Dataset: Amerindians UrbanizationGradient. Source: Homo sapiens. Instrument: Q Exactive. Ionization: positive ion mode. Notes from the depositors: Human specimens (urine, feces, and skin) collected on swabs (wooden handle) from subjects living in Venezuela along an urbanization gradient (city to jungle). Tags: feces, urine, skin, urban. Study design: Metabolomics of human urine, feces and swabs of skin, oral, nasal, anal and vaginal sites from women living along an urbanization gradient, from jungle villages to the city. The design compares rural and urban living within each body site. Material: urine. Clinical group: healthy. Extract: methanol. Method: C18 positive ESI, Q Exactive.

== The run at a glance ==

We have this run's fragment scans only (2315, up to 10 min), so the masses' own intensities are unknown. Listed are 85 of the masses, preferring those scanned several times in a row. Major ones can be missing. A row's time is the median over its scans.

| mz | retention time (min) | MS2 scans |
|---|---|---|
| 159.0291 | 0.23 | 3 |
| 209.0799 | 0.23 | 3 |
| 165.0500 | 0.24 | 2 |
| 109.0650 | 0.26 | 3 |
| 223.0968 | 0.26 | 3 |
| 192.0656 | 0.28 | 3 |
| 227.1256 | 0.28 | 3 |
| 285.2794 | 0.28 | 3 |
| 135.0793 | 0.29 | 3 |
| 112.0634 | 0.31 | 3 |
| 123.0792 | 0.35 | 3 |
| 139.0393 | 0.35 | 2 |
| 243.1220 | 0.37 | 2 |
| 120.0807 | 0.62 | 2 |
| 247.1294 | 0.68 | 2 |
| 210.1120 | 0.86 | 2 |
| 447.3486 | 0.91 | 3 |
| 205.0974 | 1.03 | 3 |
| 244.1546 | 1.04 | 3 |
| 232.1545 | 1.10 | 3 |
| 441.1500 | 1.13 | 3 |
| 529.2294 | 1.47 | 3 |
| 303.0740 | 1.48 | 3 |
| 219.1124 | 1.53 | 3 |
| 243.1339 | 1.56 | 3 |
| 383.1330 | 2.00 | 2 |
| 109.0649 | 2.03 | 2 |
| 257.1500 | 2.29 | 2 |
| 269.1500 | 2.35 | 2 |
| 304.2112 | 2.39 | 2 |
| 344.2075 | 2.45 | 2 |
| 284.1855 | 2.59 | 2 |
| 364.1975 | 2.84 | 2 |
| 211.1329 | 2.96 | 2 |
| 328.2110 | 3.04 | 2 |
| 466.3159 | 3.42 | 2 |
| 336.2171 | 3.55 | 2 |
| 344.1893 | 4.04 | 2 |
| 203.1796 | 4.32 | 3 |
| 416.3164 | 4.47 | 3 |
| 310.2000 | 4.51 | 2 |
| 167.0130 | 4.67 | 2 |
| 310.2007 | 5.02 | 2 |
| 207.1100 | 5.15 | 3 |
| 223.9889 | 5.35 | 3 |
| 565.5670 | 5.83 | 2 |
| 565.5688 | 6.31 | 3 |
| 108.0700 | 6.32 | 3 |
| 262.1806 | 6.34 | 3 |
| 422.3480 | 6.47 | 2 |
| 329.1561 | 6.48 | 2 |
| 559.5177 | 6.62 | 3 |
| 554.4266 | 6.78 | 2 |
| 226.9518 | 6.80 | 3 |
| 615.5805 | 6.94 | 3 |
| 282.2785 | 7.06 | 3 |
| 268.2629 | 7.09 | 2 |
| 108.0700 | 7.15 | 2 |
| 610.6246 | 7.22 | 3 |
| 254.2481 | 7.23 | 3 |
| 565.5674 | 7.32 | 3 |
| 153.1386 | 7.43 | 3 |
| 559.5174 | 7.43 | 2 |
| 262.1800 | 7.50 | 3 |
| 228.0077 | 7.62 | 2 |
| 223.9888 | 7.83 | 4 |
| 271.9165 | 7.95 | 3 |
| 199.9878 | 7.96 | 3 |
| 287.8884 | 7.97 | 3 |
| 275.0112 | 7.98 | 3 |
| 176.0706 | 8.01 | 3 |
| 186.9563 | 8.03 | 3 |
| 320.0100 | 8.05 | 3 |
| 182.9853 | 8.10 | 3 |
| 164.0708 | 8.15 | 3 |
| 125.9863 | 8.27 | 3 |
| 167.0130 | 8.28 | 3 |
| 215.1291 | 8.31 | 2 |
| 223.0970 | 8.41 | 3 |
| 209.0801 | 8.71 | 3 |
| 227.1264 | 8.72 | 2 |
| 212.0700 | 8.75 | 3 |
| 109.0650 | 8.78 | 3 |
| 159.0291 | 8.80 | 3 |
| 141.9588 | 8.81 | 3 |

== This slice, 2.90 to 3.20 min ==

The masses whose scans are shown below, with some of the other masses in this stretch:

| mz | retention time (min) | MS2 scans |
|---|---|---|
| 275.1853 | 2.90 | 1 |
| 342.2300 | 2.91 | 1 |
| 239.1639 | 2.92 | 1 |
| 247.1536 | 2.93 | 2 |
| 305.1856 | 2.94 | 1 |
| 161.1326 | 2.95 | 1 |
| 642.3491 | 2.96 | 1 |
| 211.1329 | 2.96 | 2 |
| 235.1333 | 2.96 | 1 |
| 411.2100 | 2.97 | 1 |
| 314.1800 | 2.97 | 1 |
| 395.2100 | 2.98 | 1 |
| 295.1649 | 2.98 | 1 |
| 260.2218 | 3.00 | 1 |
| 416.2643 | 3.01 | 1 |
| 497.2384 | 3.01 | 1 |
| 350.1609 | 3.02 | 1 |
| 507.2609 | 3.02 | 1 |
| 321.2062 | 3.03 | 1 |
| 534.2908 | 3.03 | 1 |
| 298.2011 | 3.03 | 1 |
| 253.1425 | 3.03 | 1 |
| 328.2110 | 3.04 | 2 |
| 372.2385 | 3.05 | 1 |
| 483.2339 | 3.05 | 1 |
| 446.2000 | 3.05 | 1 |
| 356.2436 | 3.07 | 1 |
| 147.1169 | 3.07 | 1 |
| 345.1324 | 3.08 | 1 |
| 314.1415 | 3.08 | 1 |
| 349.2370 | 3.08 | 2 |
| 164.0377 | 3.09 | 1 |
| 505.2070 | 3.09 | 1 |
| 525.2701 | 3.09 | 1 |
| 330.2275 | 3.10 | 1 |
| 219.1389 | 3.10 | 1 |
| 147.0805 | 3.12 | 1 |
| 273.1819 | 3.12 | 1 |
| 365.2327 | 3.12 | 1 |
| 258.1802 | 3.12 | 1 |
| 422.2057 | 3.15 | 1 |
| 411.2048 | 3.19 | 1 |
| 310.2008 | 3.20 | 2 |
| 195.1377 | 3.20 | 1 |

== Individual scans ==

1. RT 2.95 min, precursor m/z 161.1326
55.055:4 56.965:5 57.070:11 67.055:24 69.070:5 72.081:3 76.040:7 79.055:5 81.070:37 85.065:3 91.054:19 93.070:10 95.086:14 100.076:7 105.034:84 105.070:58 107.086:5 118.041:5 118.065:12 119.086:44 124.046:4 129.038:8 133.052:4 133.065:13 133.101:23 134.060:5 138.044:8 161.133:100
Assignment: Neutral losses: C2H4 to 133.101, C3H6 to 119.086, C4H8 to 105.070, C5H8 to 93.070. Fragments: 119.086 C9H11+, 105.070 C8H9+. Tentative composition C12H17+. Estimated probability 0.81.

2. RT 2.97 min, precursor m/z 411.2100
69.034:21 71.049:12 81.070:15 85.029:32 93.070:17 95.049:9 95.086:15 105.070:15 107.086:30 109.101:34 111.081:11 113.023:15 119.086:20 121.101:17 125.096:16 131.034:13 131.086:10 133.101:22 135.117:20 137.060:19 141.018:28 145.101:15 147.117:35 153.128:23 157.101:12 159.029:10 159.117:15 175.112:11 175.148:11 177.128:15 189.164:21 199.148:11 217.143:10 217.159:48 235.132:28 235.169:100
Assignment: Fragments with one fitting formula: 153.128 C10H17O+, 147.117 C11H15+, 109.101 C8H13+, 107.086 C8H11+, 85.029 C4H5O2+. No confident formula. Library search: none.

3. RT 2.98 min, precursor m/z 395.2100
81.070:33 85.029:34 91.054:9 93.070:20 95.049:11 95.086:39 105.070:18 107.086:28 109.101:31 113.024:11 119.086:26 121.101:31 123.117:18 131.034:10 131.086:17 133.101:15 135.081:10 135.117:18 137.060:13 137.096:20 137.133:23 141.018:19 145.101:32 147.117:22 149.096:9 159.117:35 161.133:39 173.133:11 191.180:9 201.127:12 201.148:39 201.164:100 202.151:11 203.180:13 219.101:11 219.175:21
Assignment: Fragments with one fitting formula: 161.133 C12H17+, 159.117 C12H15+, 95.086 C7H11+, 85.029 C4H5O2+, 81.070 C6H9+. Candidate ion formulas, none certain: C18H35O7S+, score 0.14. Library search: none.

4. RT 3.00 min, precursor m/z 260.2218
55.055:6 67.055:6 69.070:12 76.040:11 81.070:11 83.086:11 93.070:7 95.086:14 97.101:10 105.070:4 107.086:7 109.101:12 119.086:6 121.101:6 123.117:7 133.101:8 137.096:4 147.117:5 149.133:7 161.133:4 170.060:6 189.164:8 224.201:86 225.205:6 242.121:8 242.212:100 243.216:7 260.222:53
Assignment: Ion C14H30NO3+, likely [M+H]+ of C14H29NO3; structure open. Estimated probability 0.97.

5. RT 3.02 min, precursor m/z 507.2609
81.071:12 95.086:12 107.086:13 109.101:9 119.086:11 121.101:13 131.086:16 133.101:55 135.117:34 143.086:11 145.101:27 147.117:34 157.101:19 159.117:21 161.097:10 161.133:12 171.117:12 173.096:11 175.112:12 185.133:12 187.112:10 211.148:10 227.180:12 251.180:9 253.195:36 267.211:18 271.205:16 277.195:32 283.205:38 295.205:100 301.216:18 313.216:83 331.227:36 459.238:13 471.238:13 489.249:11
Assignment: Ion formula C27H39O9+; adduct and structure open. Estimated probability 0.92. Likely class: Steroids and steroid derivatives.
Candidates, with the chance of each: Cortolone-3-glucuronide, CC12CC(OC3OC(C(=O)O)C(O)C(O)C3O)CCC1CCC1C2C(=O)CC2(C)C1CCC2(O)C(O)CO as [M+H-2H2O]+: 0.18; CC12CCC(OC3OC(C(=O)O)C(O)C(O)C3O)CC1CCC1C2C(O)CC2(C)C1CCC2(O)C(=O)CO as [M+H-2H2O]+: 0.11; CC12CC(=O)C3C(CCC4CC(OC5OC(C(=O)O)C(O)C(O)C5O)CCC43C)C1CCC2C(=O)CO as [M+H-H2O]+: 0.06; CC12CC(=O)C3C(CCC4CC(O)CCC43C)C1CCC2C(=O)COC1OC(C(=O)O)C(O)C(O)C1O as [M+H-H2O]+: 0.04; something else: 0.61

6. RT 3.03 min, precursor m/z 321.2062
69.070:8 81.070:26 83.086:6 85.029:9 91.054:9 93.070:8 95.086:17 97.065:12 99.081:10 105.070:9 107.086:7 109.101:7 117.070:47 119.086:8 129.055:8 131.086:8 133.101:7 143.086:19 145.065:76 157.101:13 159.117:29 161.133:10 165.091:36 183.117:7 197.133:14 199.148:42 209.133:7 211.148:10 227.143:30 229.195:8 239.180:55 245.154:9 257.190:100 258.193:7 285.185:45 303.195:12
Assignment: Ion C19H29O4+, likely [M+H]+ of C19H28O4; structure open. Estimated probability 0.89.

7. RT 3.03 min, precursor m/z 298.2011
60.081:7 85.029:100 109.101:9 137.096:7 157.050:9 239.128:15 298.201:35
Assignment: Level 3: CAR 9:2 | C16H27NO4 | [M+H]+.

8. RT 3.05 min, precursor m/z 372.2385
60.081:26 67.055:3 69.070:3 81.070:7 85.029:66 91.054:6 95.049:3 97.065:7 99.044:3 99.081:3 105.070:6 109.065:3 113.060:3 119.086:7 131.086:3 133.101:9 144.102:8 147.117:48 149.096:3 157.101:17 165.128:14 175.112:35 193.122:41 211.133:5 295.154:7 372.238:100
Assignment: Fragment formulas: 147.117 C11H15+, 85.029 C4H5O2+. Lipid: CAR 12:2;O2 (C19H33NO6, [M+H]+).

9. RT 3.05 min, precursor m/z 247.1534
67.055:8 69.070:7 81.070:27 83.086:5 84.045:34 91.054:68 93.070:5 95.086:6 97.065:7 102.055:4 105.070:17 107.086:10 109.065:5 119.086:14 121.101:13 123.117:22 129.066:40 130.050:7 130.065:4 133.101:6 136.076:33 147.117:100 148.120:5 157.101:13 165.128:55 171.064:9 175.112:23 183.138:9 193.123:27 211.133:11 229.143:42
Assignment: Ion C12H23O5+, likely [M+H]+ of C12H22O5; structure open. Estimated probability 0.96.

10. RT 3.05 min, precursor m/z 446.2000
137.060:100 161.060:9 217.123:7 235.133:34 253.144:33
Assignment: Ion C20H32NO10+, likely [M+NH4]+ of C20H28O10; structure open. Estimated probability 0.99.

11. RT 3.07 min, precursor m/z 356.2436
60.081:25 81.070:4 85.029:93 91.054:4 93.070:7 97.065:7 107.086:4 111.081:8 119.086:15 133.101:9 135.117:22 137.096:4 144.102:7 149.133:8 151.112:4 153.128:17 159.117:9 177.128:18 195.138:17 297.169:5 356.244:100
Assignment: Fragment formulas: 195.138 C12H19O2+, 177.128 C12H17O+, 153.128 C10H17O+, 135.117 C10H15+, 85.029 C4H5O2+, 60.081 C3H10N+. [M+H]+ of CAR 12:2;O, C19H33NO5 (rule-based lipid annotation).

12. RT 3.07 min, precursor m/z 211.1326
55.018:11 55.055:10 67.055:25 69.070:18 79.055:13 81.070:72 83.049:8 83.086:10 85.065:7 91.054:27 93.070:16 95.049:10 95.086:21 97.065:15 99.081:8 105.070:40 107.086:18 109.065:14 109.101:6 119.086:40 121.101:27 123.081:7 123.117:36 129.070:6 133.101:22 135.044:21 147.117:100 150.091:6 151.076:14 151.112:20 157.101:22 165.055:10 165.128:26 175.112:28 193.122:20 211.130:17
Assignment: Appears at about the same time as scan 9, and together they fit one molecule, C12H22O5, as [M+H]+ there and [M+H-2H2O]+ here. That would make the ion C12H19O3+.

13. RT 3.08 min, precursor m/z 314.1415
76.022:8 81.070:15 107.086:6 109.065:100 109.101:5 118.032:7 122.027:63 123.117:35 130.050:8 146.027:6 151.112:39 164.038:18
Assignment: Ion C15H24NO4S+, likely [M+H]+ of C15H23NO4S; structure open. Estimated probability 0.91. Likely class: Carboxylic acids and derivatives.

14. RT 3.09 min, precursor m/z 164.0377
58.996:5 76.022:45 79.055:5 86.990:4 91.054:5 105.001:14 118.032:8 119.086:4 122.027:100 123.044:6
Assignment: Assigned product ions: 122.027 C3H8NO2S+, 118.032 C4H8NOS+, 105.001 C3H5O2S+, 76.022 C2H6NS+. [M+H]+, C5H9NO3S, CC(=O)NC(CS)C(=O)O, N-acetyl-l-cysteine [level 2]

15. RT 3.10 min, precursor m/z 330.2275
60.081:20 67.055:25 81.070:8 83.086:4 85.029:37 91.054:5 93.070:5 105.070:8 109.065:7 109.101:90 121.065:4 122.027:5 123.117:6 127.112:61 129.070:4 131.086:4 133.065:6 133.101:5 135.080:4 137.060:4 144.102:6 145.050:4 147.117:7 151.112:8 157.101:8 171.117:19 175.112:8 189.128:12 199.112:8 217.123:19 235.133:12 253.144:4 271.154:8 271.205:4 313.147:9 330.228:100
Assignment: Lipid: CAR 10:1;O (C17H31NO5, [M+H]+).

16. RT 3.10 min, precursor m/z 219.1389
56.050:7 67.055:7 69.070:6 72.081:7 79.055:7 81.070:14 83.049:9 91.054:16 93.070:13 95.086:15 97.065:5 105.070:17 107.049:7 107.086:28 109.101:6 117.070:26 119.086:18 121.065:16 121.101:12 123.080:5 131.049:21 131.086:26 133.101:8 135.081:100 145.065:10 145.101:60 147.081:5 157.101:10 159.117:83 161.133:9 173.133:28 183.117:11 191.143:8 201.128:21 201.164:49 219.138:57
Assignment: Assigned ions: 159.117 C12H15+, 135.081 C9H11O+. Ion formula C14H19O2+; adduct and structure open. Estimated probability 1.00.

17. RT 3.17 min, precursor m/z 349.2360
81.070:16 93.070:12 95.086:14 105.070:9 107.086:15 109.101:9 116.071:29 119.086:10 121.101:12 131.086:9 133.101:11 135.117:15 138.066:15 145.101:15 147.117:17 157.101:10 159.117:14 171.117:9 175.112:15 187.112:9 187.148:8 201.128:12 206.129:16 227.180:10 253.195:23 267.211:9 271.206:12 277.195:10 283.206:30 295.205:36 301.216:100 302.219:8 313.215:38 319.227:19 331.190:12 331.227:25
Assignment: Neutral losses: 2 H2O to 313.215, 3 H2O to 295.205. Tentatively Alfadolone, CC12CC(=O)C3C(CCC4CC(O)CCC43C)C1CCC2C(=O)CO (C21H32O4, [M+H]+). Estimated probability 0.58.
Candidates for C21H32O4 [M+H]+, with the chance of each: Alfadolone, CC12CC(=O)C3C(CCC4CC(O)CCC43C)C1CCC2C(=O)CO: 0.58; CC(=O)C1(O)CCC2C3CCC4CC(O)CCC4(C)C3C(=O)CC21C: 0.07; CC12CCCCC1CCC1C2C2CC3(C(O)O2)C(C(=O)CO)CCC13: 0.05; CC12CCC(O)CC1CCC1C2C(=O)CC2(C)C1CCC(=O)C2(C)O: 0.04; something else: 0.26

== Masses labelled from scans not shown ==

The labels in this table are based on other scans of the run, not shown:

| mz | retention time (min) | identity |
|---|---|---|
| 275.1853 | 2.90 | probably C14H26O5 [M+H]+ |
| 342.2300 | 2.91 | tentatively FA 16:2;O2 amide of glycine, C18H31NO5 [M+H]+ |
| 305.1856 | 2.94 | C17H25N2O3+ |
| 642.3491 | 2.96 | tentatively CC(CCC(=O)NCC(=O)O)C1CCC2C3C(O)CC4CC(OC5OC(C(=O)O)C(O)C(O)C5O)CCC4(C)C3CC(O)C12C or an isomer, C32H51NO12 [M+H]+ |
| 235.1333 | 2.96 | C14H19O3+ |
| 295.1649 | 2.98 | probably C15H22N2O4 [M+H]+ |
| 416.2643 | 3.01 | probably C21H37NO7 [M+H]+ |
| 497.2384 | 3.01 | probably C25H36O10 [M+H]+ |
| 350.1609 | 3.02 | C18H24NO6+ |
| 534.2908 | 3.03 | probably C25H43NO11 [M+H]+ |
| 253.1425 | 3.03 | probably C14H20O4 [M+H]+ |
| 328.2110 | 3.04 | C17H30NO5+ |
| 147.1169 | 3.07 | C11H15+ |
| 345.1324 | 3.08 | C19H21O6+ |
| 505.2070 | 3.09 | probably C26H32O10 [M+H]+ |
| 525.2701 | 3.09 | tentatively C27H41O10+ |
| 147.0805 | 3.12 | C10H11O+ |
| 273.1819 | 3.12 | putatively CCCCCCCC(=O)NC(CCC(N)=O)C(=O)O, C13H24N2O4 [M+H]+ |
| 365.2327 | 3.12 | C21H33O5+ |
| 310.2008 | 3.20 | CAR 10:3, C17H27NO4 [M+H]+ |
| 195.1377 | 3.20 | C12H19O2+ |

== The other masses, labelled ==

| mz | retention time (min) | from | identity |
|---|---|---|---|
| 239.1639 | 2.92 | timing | probably [M+H-2H2O]+ of the molecule that gives 275.1853 (C14H26O5) |
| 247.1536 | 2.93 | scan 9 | probably C12H22O5 [M+H]+ |
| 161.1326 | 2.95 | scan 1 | tentatively C12H17+ |
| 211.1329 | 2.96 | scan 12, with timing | probably [M+H-2H2O]+ of the molecule that gives 247.1536 (C12H22O5) |
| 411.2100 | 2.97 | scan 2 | unassigned |
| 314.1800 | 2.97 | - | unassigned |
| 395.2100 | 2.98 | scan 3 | unassigned |
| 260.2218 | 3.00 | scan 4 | probably C14H29NO3 [M+H]+ |
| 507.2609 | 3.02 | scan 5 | C27H39O9+ |
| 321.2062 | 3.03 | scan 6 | probably C19H28O4 [M+H]+ |
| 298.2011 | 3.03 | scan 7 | CAR 9:2, C16H27NO4 [M+H]+ |
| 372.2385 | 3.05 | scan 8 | CAR 12:2;O2, C19H33NO6 [M+H]+ |
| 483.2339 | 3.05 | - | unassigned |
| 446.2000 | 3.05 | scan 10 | probably C20H28O10 [M+NH4]+ |
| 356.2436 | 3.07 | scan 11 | CAR 12:2;O, C19H33NO5 [M+H]+ |
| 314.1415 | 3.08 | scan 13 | probably C15H23NO4S [M+H]+ |
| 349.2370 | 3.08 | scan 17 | tentatively Alfadolone, C21H32O4 [M+H]+ |
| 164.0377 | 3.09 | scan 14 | putatively N-acetyl-l-cysteine, C5H9NO3S [M+H]+ |
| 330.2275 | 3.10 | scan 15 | CAR 10:1;O, C17H31NO5 [M+H]+ |
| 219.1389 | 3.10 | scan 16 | C14H19O2+ |
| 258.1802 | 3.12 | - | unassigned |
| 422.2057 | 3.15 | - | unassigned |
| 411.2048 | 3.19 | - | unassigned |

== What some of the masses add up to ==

- At 2.90 min, 2 masses probably come from one molecule, C14H26O5: 275.1853 [M+H]+ and 239.1639 [M+H-2H2O]+.
- At 2.93 min, 2 masses probably come from one molecule, C12H22O5: 247.1536 [M+H]+ and 211.1329 [M+H-2H2O]+.